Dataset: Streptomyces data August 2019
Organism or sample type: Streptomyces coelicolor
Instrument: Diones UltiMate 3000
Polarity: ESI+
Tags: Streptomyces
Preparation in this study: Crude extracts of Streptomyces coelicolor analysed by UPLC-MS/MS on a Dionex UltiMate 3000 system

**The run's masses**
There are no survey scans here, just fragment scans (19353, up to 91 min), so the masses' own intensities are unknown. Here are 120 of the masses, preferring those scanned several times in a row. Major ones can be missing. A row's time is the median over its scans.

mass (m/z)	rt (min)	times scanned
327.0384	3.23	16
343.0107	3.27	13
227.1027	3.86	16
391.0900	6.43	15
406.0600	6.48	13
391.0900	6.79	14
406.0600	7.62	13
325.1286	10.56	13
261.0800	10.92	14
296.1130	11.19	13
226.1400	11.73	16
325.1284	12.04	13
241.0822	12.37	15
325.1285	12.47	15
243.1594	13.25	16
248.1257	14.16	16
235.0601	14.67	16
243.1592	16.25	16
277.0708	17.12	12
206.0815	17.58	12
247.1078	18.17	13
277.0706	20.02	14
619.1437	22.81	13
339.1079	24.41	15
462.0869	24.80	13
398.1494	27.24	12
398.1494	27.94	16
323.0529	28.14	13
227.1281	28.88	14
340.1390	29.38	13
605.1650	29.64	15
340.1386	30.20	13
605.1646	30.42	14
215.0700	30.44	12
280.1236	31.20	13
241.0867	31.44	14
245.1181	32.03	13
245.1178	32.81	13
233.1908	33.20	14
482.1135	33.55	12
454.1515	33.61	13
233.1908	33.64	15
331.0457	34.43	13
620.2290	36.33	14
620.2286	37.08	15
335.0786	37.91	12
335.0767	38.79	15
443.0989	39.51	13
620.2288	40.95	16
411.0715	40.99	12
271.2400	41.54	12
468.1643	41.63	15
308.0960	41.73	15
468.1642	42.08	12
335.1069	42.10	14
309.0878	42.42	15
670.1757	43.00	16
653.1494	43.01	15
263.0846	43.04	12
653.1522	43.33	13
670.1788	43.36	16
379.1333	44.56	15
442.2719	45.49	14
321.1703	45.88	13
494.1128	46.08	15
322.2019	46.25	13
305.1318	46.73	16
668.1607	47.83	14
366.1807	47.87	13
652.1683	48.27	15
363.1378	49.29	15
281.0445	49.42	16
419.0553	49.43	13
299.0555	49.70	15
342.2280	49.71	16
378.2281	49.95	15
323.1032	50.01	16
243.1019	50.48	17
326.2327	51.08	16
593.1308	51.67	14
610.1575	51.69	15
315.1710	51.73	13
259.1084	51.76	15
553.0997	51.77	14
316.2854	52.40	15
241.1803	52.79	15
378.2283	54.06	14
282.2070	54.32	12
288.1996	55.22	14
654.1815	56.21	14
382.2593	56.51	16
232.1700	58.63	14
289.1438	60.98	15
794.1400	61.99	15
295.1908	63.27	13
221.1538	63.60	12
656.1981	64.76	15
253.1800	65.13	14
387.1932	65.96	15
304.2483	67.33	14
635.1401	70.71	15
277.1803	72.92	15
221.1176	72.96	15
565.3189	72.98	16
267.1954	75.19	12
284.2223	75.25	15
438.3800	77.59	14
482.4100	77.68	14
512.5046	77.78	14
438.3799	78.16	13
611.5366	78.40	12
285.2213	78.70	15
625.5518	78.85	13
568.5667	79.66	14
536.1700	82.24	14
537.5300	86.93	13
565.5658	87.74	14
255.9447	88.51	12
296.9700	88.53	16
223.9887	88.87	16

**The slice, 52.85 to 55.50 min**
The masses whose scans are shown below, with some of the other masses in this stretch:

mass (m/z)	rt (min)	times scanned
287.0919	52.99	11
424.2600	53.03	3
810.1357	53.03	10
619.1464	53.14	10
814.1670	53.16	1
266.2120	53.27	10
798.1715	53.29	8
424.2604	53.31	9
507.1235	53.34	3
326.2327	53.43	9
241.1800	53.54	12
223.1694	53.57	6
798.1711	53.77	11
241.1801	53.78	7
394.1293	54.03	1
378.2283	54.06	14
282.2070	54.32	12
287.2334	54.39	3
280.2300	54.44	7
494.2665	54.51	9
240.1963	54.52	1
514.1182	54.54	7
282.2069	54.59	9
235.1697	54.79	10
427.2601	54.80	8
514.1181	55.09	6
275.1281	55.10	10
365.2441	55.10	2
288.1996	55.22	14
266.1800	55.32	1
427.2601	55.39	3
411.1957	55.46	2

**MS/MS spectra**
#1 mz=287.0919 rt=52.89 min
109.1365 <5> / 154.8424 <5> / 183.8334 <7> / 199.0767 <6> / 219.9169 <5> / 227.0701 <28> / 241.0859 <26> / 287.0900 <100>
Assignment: Ion formula C16H15O5+; adduct and structure open. A better scan would help confirm this.
Peaks:
- 227.0701: C14H11O3+ (C2H4O2 lost)
- 241.0859: C15H13O3+ (CH2O2 lost)
- 287.0900: precursor
Candidates, with the chance of each:
- Nigrosporin B, COC1=CC(=O)c2c(cc3c(c2O)CC(O)C(C)(O)C3)C1=O as [M+H-H2O]+: 0.12
- 1-acetyl-2,8-dihydroxy-6-methyl-1,2-dihydroxanthen-9-one, CC(=O)C1c2c(oc3cc(C)cc(O)c3c2=O)C=CC1O as [M+H]+: 0.06
- Cc1coc2cc3oc(=O)c(CCC(=O)O)c(C)c3cc12 as [M+H]+: 0.04
- other: 0.78

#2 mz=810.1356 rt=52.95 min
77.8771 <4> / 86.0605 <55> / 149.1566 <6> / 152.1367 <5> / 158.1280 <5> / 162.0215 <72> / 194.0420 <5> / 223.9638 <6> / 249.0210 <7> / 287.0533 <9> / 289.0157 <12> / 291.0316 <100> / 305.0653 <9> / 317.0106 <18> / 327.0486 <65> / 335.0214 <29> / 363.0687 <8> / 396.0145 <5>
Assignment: By mass alone: 158.1280 C7H16N3O+, 86.0605 C4H8NO+.

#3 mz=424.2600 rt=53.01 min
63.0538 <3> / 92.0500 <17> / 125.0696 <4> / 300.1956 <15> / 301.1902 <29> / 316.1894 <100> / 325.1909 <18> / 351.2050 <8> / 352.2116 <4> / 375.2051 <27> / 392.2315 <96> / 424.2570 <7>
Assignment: Ion C25H34N3O3+, likely [M+H]+ of C25H33N3O3; structure open. A better scan would help confirm this.
Peaks:
- 92.0500: C6H6N+
- 300.1956: C19H26NO2+
- 301.1902: C18H25N2O2+
- 316.1894: C19H26NO3+
- 325.1909: C20H25N2O2+ (C5H9NO lost)
- 351.2050: C22H27N2O2+ (C3H7NO lost)
- 375.2051: C24H27N2O2+
- 392.2315: C24H30N3O2+ (CH4O lost)
- 424.2570: precursor

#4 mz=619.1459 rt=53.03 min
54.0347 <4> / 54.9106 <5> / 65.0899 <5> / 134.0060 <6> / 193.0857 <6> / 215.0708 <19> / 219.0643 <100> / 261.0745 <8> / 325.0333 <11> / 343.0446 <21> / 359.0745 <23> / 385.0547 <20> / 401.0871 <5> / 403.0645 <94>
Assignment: Ion C32H27O13+, likely [M+H]+ of C32H26O13; structure open.
Peaks:
- 193.0857: C11H13O3+
- 215.0708: C13H11O3+
- 219.0643: C12H11O4+
- 261.0745: C14H13O5+
- 325.0333: C17H9O7+
- 343.0446: C17H11O8+
- 359.0745: C18H15O8+
- 385.0547: C19H13O9+
- 401.0871: C20H17O9+
- 403.0645: C19H15O10+

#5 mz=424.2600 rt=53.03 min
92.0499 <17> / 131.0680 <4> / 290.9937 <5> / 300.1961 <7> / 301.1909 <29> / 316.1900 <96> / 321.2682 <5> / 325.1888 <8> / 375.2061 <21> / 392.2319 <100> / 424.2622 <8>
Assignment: Ion C25H34N3O3+, likely [M+H]+ of C25H33N3O3; structure open. A better scan would help confirm this.
Peaks:
- 92.0499: C6H6N+
- 300.1961: C19H26NO2+
- 301.1909: C18H25N2O2+
- 316.1900: C19H26NO3+
- 325.1888: C20H25N2O2+ (C5H9NO lost)
- 375.2061: C24H27N2O2+
- 392.2319: C24H30N3O2+ (CH4O lost)
- 424.2622: precursor

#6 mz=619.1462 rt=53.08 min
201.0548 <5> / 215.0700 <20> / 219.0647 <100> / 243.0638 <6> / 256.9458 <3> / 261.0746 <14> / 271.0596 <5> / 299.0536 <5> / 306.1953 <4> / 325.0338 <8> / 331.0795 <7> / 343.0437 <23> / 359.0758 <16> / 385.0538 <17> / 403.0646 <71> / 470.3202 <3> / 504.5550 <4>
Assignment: Ion C32H27O13+, likely [M+H]+ of C32H26O13; structure open.
Peaks:
- 201.0548: C12H9O3+
- 215.0700: C13H11O3+
- 219.0647: C12H11O4+
- 243.0638: C14H11O4+
- 261.0746: C14H13O5+
- 271.0596: C15H11O5+
- 299.0536: C16H11O6+
- 325.0338: C17H9O7+
- 331.0795: C17H15O7+
- 343.0437: C17H11O8+
- 359.0758: C18H15O8+
- 385.0538: C19H13O9+
- 403.0646: C19H15O10+

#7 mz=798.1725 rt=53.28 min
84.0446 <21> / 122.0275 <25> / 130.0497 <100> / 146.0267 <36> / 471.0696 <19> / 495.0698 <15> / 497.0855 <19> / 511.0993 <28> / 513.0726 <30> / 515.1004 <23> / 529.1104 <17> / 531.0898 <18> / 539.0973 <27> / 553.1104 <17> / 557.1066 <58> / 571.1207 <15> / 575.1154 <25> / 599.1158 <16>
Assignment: Tentative composition C37H36NO17S+.
Peaks:
- 84.0446: C4H6NO+
- 122.0275: C3H8NO2S+
- 130.0497: C5H8NO3+
- 146.0267: C5H8NO2S+
- 471.0696: C26H15O9+
- 495.0698: C28H15O9+
- 497.0855: C28H17O9+
- 511.0993: C29H19O9+
- 529.1104: C29H21O10+
- 531.0898: C28H19O11+

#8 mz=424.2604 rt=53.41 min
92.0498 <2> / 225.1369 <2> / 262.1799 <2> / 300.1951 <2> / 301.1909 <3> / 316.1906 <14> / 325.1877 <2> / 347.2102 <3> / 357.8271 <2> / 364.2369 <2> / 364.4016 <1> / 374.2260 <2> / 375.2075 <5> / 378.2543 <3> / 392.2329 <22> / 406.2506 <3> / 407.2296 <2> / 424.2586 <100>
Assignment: Tentative composition C25H34N3O3+. This ion alone may not settle the call.
Peaks:
- 92.0498: C6H6N+
- 262.1799: C16H24NO2+
- 300.1951: C19H26NO2+
- 301.1909: C18H25N2O2+
- 316.1906: C19H26NO3+
- 347.2102: C23H27N2O+ (C2H7NO2 lost)
- 364.2369: C23H30N3O+ (C2H4O2 lost)
- 375.2075: C24H27N2O2+
- 378.2543: C24H32N3O+ (CH2O2 lost)
- 392.2329: C24H30N3O2+ (CH4O lost)
- 424.2586: precursor

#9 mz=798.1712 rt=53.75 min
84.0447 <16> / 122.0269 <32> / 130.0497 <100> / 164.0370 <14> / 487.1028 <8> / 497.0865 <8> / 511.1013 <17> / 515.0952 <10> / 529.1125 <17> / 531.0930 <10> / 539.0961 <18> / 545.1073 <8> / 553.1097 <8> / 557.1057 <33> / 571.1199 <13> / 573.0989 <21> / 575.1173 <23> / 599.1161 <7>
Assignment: Tentative composition C37H36NO17S+.
Peaks:
- 84.0447: C4H6NO+
- 122.0269: C3H8NO2S+
- 130.0497: C5H8NO3+
- 164.0370: C5H10NO3S+
- 511.1013: C29H19O9+
- 515.0952: C28H19O10+

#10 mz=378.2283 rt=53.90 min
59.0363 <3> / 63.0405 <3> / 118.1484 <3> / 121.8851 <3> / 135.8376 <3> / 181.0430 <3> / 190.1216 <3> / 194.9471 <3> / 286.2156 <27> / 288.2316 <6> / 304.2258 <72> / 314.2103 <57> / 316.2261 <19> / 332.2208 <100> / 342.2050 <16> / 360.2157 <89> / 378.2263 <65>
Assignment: Ion C21H32NO5+, likely [M+H]+ of C21H31NO5; structure open.
Peaks:
- 286.2156: C19H28NO+ (C2H4O4 lost)
- 288.2316: C19H30NO+ (C2H2O4 lost)
- 304.2258: C19H30NO2+ (C2H2O3 lost)
- 314.2103: C20H28NO2+ (CH2O2 + H2O lost)
- 316.2261: C20H30NO2+ (CH2O3 lost)
- 332.2208: C20H30NO3+ (CH2O2 lost)
- 342.2050: C21H28NO3+ (2 H2O lost)
- 360.2157: C21H30NO4+ (H2O lost)
- 378.2263: precursor

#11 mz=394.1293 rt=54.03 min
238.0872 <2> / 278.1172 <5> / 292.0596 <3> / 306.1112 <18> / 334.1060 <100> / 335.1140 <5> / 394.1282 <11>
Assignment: Tentative composition C22H20NO6+.
Peaks:
- 278.1172: C18H16NO2+
- 306.1112: C19H16NO3+ (C3H4O3 lost)
- 334.1060: C20H16NO4+ (C2H4O2 lost)
- 394.1282: precursor

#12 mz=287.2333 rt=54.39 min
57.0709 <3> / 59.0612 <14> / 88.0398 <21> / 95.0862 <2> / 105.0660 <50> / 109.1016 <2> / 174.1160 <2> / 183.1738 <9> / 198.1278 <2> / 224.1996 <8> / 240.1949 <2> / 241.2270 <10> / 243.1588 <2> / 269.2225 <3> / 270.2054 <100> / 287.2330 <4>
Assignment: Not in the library, but it fragments like Asn-C12:0 (CCCCCCCCCCCC(=O)NC(CC(N)=O)C(=O)O) offset by -27.9949 = -CO. Ion C15H31N2O3+, neutral C15H30N2O3. Treat the relationship as a lead only.
Peaks:
- 59.0612: C2H7N2+
- 88.0398: C3H6NO2+
- 95.0862: C7H11+
- 105.0660: C3H9N2O2+
- 109.1016: C8H13+
- 183.1738: C12H23O+
- 269.2225: C15H29N2O2+ (H2O lost)
- 270.2054: C15H28NO3+ (NH3 lost)
- 287.2330: precursor

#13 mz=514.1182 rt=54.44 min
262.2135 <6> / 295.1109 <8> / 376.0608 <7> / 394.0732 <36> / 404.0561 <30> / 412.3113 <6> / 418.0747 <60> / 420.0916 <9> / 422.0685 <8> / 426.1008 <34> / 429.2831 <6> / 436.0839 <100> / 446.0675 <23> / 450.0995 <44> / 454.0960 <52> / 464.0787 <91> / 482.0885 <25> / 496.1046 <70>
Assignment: Tentative composition C25H24NO9S+.
Peaks:
- 295.1109: C22H15O+
- 394.0732: C21H16NO5S+
- 418.0747: C23H16NO5S+
- 420.0916: C23H18NO5S+ (C2H6O4 lost)
- 422.0685: C22H16NO6S+ (C3H8O3 lost)
- 426.1008: C22H20NO6S+ (C3H4O3 lost)
- 436.0839: C23H18NO6S+ (C2H6O3 lost)
- 446.0675: C24H16NO6S+
- 450.0995: C24H20NO6S+ (CH2O2 + H2O lost)
- 454.0960: C23H20NO7S+ (C2H4O2 lost)
- 464.0787: C24H18NO7S+
- 482.0885: C24H20NO8S+ (CH4O lost)
- 496.1046: C25H22NO8S+ (H2O lost)

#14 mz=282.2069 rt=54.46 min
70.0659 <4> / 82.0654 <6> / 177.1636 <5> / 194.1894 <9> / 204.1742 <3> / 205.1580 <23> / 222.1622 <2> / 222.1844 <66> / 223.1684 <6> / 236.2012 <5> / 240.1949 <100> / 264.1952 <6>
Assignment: Tentative composition C16H28NO3+.
Peaks:
- 82.0654: C5H8N+
- 177.1636: C13H21+
- 194.1894: C13H24N+ (C3H4O3 lost)
- 205.1580: C14H21O+ (C2H7NO2 lost)
- 222.1844: C14H24NO+ (C2H4O2 lost)
- 223.1684: C14H23O2+ (C2H5NO lost)
- 236.2012: C15H26NO+ (CH2O2 lost)
- 240.1949: C14H26NO2+ (C2H2O lost)
- 264.1952: C16H26NO2+ (H2O lost)

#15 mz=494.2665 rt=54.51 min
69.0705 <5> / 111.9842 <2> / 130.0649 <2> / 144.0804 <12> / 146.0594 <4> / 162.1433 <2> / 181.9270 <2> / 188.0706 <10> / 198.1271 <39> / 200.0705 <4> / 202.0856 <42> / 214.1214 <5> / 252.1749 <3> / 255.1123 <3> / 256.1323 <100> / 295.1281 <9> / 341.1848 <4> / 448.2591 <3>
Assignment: Ion C28H36N3O5+, likely [M+H]+ of C28H35N3O5; structure open.
Peaks:
- 69.0705: C5H9+
- 144.0804: C10H10N+
- 146.0594: C9H8NO+
- 188.0706: C11H10NO2+
- 198.1271: C14H16N+
- 200.0705: C12H10NO2+
- 202.0856: C12H12NO2+
- 214.1214: C14H16NO+
- 256.1323: C16H18NO2+
- 295.1281: C14H19N2O5+
- 341.1848: C20H25N2O3+

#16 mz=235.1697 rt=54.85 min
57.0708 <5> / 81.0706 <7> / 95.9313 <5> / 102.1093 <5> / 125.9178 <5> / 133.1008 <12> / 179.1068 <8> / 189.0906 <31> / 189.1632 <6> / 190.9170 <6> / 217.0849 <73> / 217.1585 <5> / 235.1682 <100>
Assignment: Tentative composition C15H23O2+.

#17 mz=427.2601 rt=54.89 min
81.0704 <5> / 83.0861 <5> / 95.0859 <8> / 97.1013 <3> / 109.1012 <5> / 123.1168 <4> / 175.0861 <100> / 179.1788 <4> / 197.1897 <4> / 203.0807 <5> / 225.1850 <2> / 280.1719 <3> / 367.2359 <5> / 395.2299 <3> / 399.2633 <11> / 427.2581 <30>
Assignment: Tentative composition C25H35N2O4+. A better scan would help confirm this.
Peaks:
- 81.0704: C6H9+
- 83.0861: C6H11+
- 95.0859: C7H11+
- 109.1012: C8H13+
- 175.0861: C10H11N2O+
- 179.1788: C13H23+
- 203.0807: C11H11N2O2+
- 367.2359: C23H31N2O2+ (C2H4O2 lost)
- 399.2633: C24H35N2O3+ (CO lost)
- 427.2581: precursor

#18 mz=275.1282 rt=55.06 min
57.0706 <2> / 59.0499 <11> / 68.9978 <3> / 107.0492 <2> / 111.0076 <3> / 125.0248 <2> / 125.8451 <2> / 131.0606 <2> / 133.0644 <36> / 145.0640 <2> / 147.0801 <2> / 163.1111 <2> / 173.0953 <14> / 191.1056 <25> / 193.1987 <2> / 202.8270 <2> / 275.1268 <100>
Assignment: Ion formula C16H19O4+; adduct and structure open.
Peaks:
- 57.0706: C4H9+
- 59.0499: C3H7O+
- 68.9978: C3HO2+
- 107.0492: C7H7O+
- 111.0076: C5H3O3+
- 133.0644: C9H9O+
- 145.0640: C10H9O+
- 147.0801: C10H11O+
- 163.1111: C11H15O+
- 173.0953: C12H13O+
- 191.1056: C12H15O2+ (C4H4O2 lost)
- 275.1268: precursor

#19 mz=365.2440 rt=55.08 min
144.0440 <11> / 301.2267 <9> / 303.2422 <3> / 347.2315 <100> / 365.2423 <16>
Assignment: Ion C20H33N2O4+, likely [M+H]+ of C20H32N2O4; structure open.
Peaks:
- 144.0440: C9H6NO+
- 301.2267: C19H29N2O+ (CH2O2 + H2O lost)
- 347.2315: C20H31N2O3+ (H2O lost)
- 365.2423: precursor
Candidates for C20H32N2O4 [M+H]+, with the chance of each:
- O=C(O)C1CC(C2CC(C(=O)O)C3CCCCC3N2)NC2CCCCC21: 0.07
- O=C(O)CCCCCCCCCCCCCC(=O)Nc1ncccc1O (in silico): 0.04
- other: 0.89

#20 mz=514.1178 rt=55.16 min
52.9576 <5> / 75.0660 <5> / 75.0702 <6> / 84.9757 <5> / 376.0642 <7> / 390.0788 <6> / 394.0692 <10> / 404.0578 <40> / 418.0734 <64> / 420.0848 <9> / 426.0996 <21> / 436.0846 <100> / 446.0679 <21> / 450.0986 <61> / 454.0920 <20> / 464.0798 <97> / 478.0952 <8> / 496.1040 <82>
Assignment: Tentative composition C25H24NO9S+.
Peaks:
- 390.0788: C22H16NO4S+
- 404.0578: C22H14NO5S+
- 418.0734: C23H16NO5S+
- 426.0996: C22H20NO6S+ (C3H4O3 lost)
- 436.0846: C23H18NO6S+ (C2H6O3 lost)
- 446.0679: C24H16NO6S+
- 450.0986: C24H20NO6S+ (CH2O2 + H2O lost)
- 464.0798: C24H18NO7S+
- 478.0952: C25H20NO7S+ (2 H2O lost)
- 496.1040: C25H22NO8S+ (H2O lost)

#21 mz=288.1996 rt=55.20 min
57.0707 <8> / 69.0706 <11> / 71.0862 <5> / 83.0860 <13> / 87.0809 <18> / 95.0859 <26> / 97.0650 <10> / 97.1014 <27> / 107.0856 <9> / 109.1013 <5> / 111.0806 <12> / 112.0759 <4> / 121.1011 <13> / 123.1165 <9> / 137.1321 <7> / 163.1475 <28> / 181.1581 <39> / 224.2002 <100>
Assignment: Ion C15H30NO2S+, likely [M+H]+ of C15H29NO2S; structure open.
Peaks:
- 57.0707: C4H9+
- 69.0706: C5H9+
- 71.0862: C5H11+
- 83.0860: C6H11+
- 87.0809: C5H11O+
- 95.0859: C7H11+
- 97.0650: C6H9O+
- 97.1014: C7H13+
- 107.0856: C8H11+
- 109.1013: C8H13+
- 111.0806: C7H11O+
- 121.1011: C9H13+
- 123.1165: C9H15+
- 137.1321: C10H17+
- 163.1475: C12H19+
- 181.1581: C12H21O+
- 224.2002: C14H26NO+ (CH4OS lost)

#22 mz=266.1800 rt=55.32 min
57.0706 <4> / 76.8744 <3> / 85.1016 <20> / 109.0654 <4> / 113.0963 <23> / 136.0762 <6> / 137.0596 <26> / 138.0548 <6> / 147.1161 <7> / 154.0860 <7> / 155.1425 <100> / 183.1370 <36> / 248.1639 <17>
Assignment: By mass alone: 85.1016 C6H13+.

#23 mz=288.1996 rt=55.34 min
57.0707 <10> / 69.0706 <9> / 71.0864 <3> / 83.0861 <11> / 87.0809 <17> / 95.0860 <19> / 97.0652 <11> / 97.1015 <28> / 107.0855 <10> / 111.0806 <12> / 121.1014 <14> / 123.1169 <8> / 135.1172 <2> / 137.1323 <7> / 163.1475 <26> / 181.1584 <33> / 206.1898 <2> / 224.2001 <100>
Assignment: Ion C15H30NO2S+, likely [M+H]+ of C15H29NO2S; structure open.
Peaks:
- 57.0707: C4H9+
- 69.0706: C5H9+
- 83.0861: C6H11+
- 87.0809: C5H11O+
- 95.0860: C7H11+
- 97.0652: C6H9O+
- 97.1015: C7H13+
- 107.0855: C8H11+
- 111.0806: C7H11O+
- 121.1014: C9H13+
- 123.1169: C9H15+
- 137.1323: C10H17+
- 163.1475: C12H19+
- 181.1584: C12H21O+
- 224.2001: C14H26NO+ (CH4OS lost)

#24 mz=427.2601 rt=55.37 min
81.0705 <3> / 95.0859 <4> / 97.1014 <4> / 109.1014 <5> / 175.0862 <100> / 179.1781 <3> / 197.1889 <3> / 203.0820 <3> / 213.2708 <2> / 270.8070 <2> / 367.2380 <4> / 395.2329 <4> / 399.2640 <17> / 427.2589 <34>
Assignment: Tentative composition C25H35N2O4+. A better scan would help confirm this.
Peaks:
- 109.1014: C8H13+
- 175.0862: C10H11N2O+
- 395.2329: C24H31N2O3+ (CH4O lost)
- 399.2640: C24H35N2O3+ (CO lost)
- 427.2589: precursor

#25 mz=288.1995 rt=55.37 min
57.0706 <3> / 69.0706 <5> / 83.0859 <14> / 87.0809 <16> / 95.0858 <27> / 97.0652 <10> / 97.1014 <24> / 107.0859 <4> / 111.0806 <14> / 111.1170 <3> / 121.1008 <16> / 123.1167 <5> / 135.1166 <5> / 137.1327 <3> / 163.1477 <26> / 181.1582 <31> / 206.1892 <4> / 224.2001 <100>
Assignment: Ion C15H30NO2S+, likely [M+H]+ of C15H29NO2S; structure open.
Peaks:
- 69.0706: C5H9+
- 83.0859: C6H11+
- 87.0809: C5H11O+
- 95.0858: C7H11+
- 97.0652: C6H9O+
- 97.1014: C7H13+
- 111.0806: C7H11O+
- 121.1008: C9H13+
- 123.1167: C9H15+
- 135.1166: C10H15+
- 163.1477: C12H19+
- 181.1582: C12H21O+
- 224.2001: C14H26NO+ (CH4OS lost)

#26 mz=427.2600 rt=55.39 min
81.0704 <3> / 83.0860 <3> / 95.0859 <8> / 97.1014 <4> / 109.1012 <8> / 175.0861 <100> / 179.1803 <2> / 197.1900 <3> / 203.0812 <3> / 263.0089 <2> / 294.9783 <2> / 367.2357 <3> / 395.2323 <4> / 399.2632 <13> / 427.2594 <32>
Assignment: Tentative composition C25H35N2O4+. A better scan would help confirm this.
Peaks:
- 95.0859: C7H11+
- 97.1014: C7H13+
- 109.1012: C8H13+
- 175.0861: C10H11N2O+
- 399.2632: C24H35N2O3+ (CO lost)
- 427.2594: precursor

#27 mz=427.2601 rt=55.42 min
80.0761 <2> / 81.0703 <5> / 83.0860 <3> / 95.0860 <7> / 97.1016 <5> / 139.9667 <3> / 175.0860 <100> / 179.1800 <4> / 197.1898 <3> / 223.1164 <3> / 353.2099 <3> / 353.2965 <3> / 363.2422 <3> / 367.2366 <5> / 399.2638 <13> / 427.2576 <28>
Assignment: Tentative composition C25H35N2O4+. A better scan would help confirm this.
Peaks:
- 81.0703: C6H9+
- 95.0860: C7H11+
- 97.1016: C7H13+
- 175.0860: C10H11N2O+
- 367.2366: C23H31N2O2+ (C2H4O2 lost)
- 399.2638: C24H35N2O3+ (CO lost)
- 427.2576: precursor
Candidates for C25H34N2O4 [M+H]+, with the chance of each:
- CCCCCCCCCCCC1=C(O)C(=O)C=C(Nc2ccc(NC(C)=O)cc2)C1=O: 0.10
- other: 0.90

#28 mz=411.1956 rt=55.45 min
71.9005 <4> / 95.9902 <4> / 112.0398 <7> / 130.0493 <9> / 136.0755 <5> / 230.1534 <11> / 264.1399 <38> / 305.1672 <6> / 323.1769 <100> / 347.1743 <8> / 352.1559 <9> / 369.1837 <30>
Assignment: Ion C20H31N2O5S+, likely [M+H]+ of C20H30N2O5S; structure open. Class: Carboxylic acids and derivatives.
Peaks:
- 95.9902: C4H2NS+
- 112.0398: C5H6NO2+
- 130.0493: C5H8NO3+
- 136.0755: C8H10NO+
- 230.1534: C15H20NO+
- 264.1399: C15H22NOS+
- 305.1672: C17H25N2OS+
- 323.1769: C17H27N2O2S+ (C3H4O3 lost)
- 352.1559: C18H26NO4S+ (C2H5NO lost)
- 369.1837: C18H29N2O4S+ (C2H2O lost)

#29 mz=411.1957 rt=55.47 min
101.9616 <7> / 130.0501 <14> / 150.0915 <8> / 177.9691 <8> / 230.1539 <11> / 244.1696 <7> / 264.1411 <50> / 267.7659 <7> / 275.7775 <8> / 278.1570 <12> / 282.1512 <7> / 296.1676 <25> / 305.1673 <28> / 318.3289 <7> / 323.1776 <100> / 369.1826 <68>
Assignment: Ion C20H31N2O5S+, likely [M+H]+ of C20H30N2O5S; structure open. Class: Carboxylic acids and derivatives.
Peaks:
- 130.0501: C5H8NO3+
- 150.0915: C9H12NO+
- 230.1539: C15H20NO+
- 244.1696: C16H22NO+
- 264.1411: C15H22NOS+
- 278.1570: C16H24NOS+
- 282.1512: C15H24NO2S+
- 296.1676: C16H26NO2S+
- 305.1673: C17H25N2OS+
- 323.1776: C17H27N2O2S+ (C3H4O3 lost)
- 369.1826: C18H29N2O4S+ (C2H2O lost)

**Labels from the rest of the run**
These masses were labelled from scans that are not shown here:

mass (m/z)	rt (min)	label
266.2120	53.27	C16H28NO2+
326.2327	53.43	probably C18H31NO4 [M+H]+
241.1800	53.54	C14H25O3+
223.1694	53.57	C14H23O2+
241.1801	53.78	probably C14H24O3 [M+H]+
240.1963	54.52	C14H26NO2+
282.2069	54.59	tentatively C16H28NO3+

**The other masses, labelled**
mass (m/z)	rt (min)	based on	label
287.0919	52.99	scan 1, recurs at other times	probably C16H15O5+ (perhaps background, or a peak's tail)
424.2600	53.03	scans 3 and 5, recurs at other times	probably C25H33N3O3 [M+H]+ (perhaps background, or a peak's tail)
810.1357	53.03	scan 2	unlabelled
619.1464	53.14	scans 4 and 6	probably C32H26O13 [M+H]+
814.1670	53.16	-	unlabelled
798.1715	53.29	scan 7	tentatively C37H36NO17S+
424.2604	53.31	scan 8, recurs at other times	tentatively C25H34N3O3+ (perhaps background, or a peak's tail)
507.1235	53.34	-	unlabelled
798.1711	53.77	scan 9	tentatively C37H36NO17S+
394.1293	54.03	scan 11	tentatively C22H20NO6+
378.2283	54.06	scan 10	probably C21H31NO5 [M+H]+
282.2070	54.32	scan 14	tentatively C16H28NO3+
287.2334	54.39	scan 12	C15H31N2O3+
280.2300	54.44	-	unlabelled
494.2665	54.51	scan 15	probably C28H35N3O5 [M+H]+
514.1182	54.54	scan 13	tentatively C25H24NO9S+
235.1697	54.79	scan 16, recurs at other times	tentatively C15H23O2+ (perhaps background, or a peak's tail)
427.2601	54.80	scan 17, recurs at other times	tentatively C25H35N2O4+ (perhaps background, or a peak's tail)
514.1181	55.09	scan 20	tentatively C25H24NO9S+
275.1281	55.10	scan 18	C16H19O4+
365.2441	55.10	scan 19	probably C20H32N2O4 [M+H]+
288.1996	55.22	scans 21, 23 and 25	probably C15H29NO2S [M+H]+
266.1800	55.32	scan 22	unlabelled
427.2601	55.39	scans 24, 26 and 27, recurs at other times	tentatively C25H35N2O4+ (perhaps background, or a peak's tail)
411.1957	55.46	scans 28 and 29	probably C20H30N2O5S [M+H]+